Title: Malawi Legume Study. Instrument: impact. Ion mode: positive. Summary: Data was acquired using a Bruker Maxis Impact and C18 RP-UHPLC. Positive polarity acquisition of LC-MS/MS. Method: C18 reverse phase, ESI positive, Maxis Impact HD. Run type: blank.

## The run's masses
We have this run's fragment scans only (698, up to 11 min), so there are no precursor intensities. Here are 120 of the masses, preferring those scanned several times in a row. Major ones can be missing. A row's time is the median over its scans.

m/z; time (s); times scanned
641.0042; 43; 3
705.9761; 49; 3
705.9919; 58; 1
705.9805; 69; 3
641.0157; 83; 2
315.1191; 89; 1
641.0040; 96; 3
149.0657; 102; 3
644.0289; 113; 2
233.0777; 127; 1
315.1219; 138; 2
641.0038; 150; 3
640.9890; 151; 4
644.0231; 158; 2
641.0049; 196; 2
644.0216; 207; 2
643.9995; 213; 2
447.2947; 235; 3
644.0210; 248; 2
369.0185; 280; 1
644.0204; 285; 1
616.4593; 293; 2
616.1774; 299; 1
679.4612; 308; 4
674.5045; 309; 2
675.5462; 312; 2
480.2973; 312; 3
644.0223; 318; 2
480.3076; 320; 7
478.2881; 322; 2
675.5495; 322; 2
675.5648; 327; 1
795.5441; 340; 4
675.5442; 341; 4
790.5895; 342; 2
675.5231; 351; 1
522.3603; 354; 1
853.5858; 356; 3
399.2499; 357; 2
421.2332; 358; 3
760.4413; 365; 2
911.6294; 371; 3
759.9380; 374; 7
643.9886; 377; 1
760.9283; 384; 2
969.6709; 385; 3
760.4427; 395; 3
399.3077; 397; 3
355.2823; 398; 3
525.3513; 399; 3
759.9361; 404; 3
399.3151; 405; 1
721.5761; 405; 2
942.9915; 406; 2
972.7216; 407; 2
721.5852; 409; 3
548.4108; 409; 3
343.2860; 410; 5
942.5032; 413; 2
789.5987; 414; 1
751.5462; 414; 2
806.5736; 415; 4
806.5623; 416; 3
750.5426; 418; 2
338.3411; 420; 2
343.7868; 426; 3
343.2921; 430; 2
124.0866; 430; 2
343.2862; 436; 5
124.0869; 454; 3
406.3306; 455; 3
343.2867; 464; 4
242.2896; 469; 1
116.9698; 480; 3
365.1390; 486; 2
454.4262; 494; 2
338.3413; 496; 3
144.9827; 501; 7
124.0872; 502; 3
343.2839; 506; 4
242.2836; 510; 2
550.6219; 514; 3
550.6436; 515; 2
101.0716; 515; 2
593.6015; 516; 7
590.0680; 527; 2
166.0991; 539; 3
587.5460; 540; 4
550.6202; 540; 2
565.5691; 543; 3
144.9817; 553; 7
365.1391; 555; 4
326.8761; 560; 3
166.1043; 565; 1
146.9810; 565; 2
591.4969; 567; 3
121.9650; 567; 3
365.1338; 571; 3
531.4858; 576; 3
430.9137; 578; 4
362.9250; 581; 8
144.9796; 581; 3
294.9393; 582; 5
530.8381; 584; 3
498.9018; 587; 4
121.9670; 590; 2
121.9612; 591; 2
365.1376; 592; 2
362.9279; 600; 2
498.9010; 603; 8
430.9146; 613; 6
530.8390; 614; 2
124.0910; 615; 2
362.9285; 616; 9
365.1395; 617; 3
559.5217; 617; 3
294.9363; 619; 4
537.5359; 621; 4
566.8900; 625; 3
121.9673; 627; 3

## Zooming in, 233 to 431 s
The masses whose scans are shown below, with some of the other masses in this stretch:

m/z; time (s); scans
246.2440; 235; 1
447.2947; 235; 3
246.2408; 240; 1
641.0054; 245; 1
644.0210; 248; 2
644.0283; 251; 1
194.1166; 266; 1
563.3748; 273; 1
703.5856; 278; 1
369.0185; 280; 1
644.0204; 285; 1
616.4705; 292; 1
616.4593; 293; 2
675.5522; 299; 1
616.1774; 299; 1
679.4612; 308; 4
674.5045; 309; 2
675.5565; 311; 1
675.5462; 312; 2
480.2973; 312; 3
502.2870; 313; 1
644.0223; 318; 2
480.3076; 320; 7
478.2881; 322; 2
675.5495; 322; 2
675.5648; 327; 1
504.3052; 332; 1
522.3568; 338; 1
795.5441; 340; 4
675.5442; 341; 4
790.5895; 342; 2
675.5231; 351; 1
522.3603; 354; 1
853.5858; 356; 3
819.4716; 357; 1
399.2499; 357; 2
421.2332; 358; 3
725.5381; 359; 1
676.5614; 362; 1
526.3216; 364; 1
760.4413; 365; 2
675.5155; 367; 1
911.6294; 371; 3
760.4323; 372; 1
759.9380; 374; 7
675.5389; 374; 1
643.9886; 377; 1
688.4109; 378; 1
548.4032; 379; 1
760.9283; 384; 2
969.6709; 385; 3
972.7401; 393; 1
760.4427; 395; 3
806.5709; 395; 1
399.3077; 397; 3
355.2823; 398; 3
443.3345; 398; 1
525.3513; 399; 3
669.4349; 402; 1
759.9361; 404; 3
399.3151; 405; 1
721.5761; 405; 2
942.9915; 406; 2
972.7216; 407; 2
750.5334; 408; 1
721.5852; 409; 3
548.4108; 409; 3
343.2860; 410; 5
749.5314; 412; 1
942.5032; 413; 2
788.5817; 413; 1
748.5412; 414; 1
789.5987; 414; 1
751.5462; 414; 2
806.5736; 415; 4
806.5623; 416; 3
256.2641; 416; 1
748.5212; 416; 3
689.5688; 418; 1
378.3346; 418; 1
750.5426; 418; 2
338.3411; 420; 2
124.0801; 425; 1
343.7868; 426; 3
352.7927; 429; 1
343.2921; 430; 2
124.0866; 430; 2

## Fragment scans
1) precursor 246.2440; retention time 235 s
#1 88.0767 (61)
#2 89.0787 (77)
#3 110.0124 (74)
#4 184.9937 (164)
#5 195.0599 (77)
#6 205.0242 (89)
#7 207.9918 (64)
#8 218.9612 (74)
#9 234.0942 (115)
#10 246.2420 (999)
Ion formula probably C14H32NO2+. A better scan would help confirm this.

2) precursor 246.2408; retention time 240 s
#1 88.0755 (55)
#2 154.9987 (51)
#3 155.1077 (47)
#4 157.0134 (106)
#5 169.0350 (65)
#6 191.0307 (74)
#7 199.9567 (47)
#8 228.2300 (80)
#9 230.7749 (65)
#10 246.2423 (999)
Ion formula probably C14H32NO2+. A better scan would help confirm this.

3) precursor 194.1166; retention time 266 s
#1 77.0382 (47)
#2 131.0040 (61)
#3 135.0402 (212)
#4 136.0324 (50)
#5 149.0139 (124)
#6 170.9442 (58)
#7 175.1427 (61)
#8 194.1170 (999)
Ion formula probably C11H16NO2+. A better scan would help confirm this.

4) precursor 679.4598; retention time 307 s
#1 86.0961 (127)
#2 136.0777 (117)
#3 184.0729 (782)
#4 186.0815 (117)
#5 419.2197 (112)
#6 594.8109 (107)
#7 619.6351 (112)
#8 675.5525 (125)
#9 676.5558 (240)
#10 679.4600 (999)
By mass alone: 86.0961 C5H12N+.

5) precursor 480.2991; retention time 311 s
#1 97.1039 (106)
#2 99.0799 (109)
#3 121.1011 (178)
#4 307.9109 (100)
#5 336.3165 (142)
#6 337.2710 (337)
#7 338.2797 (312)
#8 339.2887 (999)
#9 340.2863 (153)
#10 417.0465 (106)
By mass alone: 121.1011 C9H13+.

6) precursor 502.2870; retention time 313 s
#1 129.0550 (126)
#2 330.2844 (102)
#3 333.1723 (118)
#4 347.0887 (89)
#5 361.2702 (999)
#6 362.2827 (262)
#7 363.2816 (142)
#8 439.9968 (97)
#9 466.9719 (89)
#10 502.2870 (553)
Tentatively the lipid LPE 18:1 (C23H46NO7P, [M+Na]+). This ion alone may not settle the call.
Peaks: 129.0550: C6H9O3+; 361.2702: C21H38NaO3+ loss of C2H8NO4P; 362.2827: C19H41NO3P+ loss of C4H5NaO4; 502.2870: C23H46NNaO7P+ precursor

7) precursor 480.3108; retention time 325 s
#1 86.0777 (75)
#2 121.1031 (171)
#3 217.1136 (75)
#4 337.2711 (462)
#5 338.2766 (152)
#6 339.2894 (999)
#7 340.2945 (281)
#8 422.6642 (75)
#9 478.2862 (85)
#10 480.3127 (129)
LPE 18:1, C23H46NO7P, [M+H]+; lysophosphatidylethanolamine by its class-specific fragments.
Peaks: 339.2894: C21H39O3+ loss of C2H8NO4P; 480.3127: C23H47NO7P+ precursor

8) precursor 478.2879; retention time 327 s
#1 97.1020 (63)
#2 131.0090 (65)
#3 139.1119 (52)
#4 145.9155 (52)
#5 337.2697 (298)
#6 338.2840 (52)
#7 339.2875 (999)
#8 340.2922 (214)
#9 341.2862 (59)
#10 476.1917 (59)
Neutral losses: C2H8NO4P to 337.2697. By mass alone: 97.1020 C7H13+.

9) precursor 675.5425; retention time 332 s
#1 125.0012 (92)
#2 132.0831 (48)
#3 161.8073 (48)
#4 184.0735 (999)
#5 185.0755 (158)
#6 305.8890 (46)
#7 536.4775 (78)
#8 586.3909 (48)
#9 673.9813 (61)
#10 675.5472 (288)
SM 32:1;O2, C37H75N2O6P, [M+H]+; sphingomyelin by its class-specific fragments.
Peaks: 125.0012: C2H6O4P+; 184.0735: C5H15NO4P+; 536.4775: C30H67NO4P+ loss of C7H9NO2; 675.5472: C37H76N2O6P+ precursor

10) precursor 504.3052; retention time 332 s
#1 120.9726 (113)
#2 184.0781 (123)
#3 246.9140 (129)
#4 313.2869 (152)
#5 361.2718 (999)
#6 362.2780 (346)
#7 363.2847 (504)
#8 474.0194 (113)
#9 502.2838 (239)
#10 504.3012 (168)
Neutral losses: C2H8NO4P to 363.2847.

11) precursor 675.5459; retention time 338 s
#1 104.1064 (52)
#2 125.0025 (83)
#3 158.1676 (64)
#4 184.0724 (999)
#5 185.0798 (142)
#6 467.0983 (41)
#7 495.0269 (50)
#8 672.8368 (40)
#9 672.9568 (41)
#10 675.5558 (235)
Lipid: SM 32:1;O2 (C37H75N2O6P, [M+H]+).
Peaks: 104.1064: C5H14NO+; 184.0724: C5H15NO4P+

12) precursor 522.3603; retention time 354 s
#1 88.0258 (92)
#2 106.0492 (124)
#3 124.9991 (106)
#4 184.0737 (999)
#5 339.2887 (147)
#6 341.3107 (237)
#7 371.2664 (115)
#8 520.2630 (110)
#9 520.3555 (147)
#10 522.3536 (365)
Ion formula probably C26H53NO7P+. A better scan would help confirm this.
Peaks: 106.0492: C3H8NO3+; 124.9991: C2H6O4P+; 184.0737: C5H15NO4P+; 339.2887: C21H39O3+ loss of C5H14NO4P; 522.3536: C26H53NO7P+ precursor

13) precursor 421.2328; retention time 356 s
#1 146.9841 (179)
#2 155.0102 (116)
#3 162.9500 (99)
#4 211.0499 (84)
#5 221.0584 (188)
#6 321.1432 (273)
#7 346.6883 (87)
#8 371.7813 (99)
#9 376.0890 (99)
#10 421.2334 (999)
[M+Na]+ of C18H39O7P; best candidate, uncertain: Tri(butoxyethyl)phosphate, CCCCOCCOP(=O)(OCCOCCCC)OCCOCCCC.

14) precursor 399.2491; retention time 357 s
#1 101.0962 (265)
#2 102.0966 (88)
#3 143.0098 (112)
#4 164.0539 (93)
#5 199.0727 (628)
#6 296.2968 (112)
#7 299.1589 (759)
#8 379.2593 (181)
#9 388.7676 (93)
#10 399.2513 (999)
Appears at about the same time as scan 13, and the two masses fit one molecule, C18H39O7P, as [M+Na]+ there and [M+H]+ here. The ion is then C18H40O7P+.

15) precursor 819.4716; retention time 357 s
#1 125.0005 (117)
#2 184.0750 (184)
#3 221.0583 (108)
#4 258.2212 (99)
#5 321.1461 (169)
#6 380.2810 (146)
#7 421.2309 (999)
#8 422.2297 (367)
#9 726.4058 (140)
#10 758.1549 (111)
Appears at about the same time as scan 13, and together they fit one molecule, C18H39O7P, as [M+Na]+ there and [2M+Na]+ here. So this ion is probably C36H78NaO14P2+.

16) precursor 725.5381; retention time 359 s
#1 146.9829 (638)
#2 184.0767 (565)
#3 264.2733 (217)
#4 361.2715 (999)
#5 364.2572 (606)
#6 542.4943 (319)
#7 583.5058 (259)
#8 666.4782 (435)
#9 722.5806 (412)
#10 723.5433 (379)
Unassigned.

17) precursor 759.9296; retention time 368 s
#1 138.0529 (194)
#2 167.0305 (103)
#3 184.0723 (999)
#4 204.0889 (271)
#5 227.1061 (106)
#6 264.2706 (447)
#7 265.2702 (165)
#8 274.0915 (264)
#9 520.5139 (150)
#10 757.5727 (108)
No annotation.

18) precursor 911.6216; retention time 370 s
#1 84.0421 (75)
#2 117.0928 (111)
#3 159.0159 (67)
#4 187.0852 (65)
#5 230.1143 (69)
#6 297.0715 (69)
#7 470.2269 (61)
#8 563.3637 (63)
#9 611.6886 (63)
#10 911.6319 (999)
Ion formula probably C45H92NaO16+. This ion alone may not settle the call.

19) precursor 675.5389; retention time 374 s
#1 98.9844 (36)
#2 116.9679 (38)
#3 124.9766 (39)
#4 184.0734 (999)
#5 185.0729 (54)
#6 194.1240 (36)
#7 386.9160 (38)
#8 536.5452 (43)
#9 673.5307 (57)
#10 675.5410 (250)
Tentatively the lipid SM 32:1;O2 (C37H75N2O6P, [M+H]+).
Peaks: 184.0734: C5H15NO4P+; 675.5410: C37H76N2O6P+ precursor

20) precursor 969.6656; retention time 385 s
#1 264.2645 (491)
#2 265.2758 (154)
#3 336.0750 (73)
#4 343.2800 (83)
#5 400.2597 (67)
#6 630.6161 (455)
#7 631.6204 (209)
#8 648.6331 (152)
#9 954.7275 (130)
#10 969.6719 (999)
Ion formula C48H98NaO17+; adduct and structure open. This ion alone may not settle the call.

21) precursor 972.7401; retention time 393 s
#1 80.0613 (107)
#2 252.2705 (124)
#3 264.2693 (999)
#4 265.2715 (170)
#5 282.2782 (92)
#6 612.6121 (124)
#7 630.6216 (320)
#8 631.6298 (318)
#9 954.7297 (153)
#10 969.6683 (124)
Likely the lipid Hex2Cer 42:2;O2 (C54H101NO13, [M+H]+).
Peaks: 252.2705: C17H34N+; 264.2693: C18H34N+; 282.2782: C18H36NO+; 612.6121: C42H78NO+; 630.6216: C42H80NO2+; 954.7297: C54H100NO12+ loss of H2O

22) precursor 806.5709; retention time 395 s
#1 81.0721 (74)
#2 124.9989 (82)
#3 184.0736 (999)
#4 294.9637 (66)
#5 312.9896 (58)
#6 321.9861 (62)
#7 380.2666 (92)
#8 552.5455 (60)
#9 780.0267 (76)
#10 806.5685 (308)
Fragments are those of a phosphatidylcholine. Mass fits PC 38:6, C46H80NO8P, as [M+H]+.
Peaks: 124.9989: C2H6O4P+; 184.0736: C5H15NO4P+; 806.5685: C46H81NO8P+ precursor

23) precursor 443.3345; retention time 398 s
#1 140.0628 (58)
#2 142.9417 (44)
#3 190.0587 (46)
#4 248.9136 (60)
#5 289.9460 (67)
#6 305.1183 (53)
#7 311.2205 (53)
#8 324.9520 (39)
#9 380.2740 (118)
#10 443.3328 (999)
Ion formula C23H48NaO6+; adduct and structure open. This ion alone may not settle the call.

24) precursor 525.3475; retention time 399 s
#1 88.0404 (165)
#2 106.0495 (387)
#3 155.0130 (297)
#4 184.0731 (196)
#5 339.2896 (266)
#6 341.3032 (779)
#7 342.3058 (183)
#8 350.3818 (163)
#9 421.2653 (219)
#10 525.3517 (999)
By mass alone: 106.0495 C3H8NO3+, 88.0404 C3H6NO2+.

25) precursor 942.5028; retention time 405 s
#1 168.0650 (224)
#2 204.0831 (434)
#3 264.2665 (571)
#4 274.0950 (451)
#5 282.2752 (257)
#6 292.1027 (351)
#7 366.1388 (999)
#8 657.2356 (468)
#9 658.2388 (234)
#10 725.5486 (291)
Ion formula probably C47H76NO18+.
Peaks: 168.0650: C8H10NO3+; 292.1027: C11H18NO8+; 366.1388: C14H24NO10+; 657.2356: C30H41O16+

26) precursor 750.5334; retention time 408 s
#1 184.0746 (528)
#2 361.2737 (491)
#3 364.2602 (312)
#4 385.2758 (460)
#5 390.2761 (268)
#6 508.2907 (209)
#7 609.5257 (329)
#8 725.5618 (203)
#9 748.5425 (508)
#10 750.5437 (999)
Unknown.

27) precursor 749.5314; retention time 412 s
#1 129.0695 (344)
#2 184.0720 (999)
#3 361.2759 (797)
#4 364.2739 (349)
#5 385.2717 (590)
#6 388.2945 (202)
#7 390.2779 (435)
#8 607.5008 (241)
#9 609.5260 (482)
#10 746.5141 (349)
Unassigned.

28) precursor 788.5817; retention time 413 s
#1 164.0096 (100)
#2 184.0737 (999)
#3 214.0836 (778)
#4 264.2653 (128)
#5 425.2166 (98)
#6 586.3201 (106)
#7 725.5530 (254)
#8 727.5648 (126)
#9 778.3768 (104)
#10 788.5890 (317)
Ion formula probably C43H83NO9P+. Class: Glycerophospholipids.
Peaks: 164.0096: C4H7NO4P+; 184.0737: C5H15NO4P+; 214.0836: C6H17NO5P+; 727.5648: C42H80O7P+ loss of CH3NO2; 788.5890: C43H83NO9P+ precursor

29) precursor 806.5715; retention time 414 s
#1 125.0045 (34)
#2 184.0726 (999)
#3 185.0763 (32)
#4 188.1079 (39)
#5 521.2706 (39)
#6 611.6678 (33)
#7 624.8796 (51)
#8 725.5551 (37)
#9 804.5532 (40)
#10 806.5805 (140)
Fragments are those of a phosphatidylcholine. Mass fits PC 38:6, C46H80NO8P, as [M+H]+.
Peaks: 184.0726: C5H15NO4P+

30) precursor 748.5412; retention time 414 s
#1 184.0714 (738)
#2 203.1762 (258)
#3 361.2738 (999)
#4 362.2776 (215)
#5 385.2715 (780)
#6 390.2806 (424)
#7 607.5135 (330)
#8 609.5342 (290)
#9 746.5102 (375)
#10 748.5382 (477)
Not annotated.

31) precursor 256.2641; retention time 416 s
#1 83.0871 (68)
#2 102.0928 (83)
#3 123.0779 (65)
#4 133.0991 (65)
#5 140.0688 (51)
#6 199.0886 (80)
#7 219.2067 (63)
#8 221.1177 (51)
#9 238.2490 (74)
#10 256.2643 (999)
Ion formula C16H34NO+; adduct and structure open.

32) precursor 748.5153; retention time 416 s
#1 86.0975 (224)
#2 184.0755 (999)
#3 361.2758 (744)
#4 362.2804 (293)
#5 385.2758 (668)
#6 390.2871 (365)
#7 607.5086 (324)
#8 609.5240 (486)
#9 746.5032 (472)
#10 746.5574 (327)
By mass alone: 86.0975 C5H12N+.

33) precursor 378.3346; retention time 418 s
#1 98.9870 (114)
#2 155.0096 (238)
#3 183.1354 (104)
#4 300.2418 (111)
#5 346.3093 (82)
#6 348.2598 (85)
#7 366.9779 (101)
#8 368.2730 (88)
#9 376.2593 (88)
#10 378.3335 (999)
Ion formula C22H45NNaO2+; adduct and structure open. This ion alone may not settle the call.

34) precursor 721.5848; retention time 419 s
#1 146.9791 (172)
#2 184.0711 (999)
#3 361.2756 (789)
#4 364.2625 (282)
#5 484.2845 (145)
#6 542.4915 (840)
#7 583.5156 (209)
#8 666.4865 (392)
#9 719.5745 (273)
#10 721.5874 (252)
Ion formula probably C39H82N2O7P+.

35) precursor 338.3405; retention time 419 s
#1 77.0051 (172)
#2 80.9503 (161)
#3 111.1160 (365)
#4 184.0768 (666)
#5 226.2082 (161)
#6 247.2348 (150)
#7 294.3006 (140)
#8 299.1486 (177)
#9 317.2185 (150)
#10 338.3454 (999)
By mass alone: 111.1160 C8H15+. Candidate ion formulas, none certain: C22H44NO+, score 0.12.

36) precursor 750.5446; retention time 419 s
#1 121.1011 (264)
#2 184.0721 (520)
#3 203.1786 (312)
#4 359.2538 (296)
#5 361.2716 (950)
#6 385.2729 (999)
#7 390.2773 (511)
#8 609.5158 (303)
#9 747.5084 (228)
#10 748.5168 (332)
Ion formula C43H77NO7P+; adduct and structure open. Class: Glycerophospholipids.
Peaks: 121.1011: C9H13+; 184.0721: C5H15NO4P+; 203.1786: C15H23+; 361.2716: C23H37O3+

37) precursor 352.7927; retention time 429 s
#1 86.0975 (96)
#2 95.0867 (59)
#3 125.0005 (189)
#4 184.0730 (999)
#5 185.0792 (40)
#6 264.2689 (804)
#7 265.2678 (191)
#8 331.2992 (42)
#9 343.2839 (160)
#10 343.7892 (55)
By mass alone: 95.0867 C7H11+, 86.0975 C5H12N+.

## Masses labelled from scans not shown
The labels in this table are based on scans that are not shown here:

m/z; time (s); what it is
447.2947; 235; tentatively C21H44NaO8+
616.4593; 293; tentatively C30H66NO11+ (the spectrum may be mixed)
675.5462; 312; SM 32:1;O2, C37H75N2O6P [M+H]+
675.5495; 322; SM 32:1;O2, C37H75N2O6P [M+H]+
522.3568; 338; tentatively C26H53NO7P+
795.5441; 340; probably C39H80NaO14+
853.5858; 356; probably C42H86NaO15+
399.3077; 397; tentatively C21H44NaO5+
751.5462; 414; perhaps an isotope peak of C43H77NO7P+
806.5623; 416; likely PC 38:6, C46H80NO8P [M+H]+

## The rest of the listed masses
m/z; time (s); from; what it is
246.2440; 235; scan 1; tentatively C14H32NO2+
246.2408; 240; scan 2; tentatively C14H32NO2+
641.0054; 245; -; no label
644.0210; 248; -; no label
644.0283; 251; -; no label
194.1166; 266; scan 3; tentatively C11H16NO2+
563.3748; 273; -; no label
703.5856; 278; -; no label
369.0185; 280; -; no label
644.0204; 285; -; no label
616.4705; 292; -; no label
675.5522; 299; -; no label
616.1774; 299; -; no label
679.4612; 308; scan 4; no label
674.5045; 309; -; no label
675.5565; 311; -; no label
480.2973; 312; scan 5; no label
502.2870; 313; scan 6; tentatively LPE 18:1, C23H46NO7P [M+Na]+
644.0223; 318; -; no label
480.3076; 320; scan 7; LPE 18:1, C23H46NO7P [M+H]+
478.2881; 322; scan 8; no label
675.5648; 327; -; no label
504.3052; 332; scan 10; no label
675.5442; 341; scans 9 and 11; SM 32:1;O2, C37H75N2O6P [M+H]+
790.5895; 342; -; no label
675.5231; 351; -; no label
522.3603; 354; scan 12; tentatively C26H53NO7P+
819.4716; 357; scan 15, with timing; probably [2M+Na]+ of the molecule that gives 421.2332 (tentatively Tri(butoxyethyl)phosphate), usually a lab contaminant
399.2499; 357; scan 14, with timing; probably [M+H]+ of the molecule that gives 421.2332 (tentatively Tri(butoxyethyl)phosphate), usually a lab contaminant
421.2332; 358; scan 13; tentatively Tri(butoxyethyl)phosphate, C18H39O7P [M+Na]+, usually a lab contaminant
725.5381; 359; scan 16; no label
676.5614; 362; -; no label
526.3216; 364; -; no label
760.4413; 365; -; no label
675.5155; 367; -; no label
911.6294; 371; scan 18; tentatively C45H92NaO16+
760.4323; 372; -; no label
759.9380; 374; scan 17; no label
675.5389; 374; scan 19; tentatively SM 32:1;O2, C37H75N2O6P [M+H]+
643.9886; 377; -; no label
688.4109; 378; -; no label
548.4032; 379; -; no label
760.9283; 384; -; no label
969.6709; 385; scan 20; probably C48H98NaO17+
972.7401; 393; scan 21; likely Hex2Cer 42:2;O2, C54H101NO13 [M+H]+
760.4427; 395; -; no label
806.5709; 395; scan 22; PC 38:6, C46H80NO8P [M+H]+
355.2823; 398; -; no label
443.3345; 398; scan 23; probably C23H48NaO6+
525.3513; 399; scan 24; no label
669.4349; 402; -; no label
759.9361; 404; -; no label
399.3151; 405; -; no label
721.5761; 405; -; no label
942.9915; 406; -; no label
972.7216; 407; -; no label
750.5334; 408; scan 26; no label
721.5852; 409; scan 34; tentatively C39H82N2O7P+
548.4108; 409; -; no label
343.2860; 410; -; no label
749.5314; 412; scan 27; no label
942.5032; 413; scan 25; tentatively C47H76NO18+
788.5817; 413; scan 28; tentatively C43H83NO9P+
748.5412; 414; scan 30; no label
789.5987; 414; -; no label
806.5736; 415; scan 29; PC 38:6, C46H80NO8P [M+H]+
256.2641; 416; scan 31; probably C16H34NO+
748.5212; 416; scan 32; no label
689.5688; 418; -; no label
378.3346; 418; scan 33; probably C22H45NNaO2+
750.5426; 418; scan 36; C43H77NO7P+
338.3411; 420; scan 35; no label
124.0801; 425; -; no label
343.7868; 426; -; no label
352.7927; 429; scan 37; no label
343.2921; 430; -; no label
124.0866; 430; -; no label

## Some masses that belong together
- At 358 s, 3 masses probably come from one molecule, tentatively Tri(butoxyethyl)phosphate (C18H39O7P), usually a lab contaminant: 421.2332 [M+Na]+, 399.2499 [M+H]+ and 819.4716 [2M+Na]+.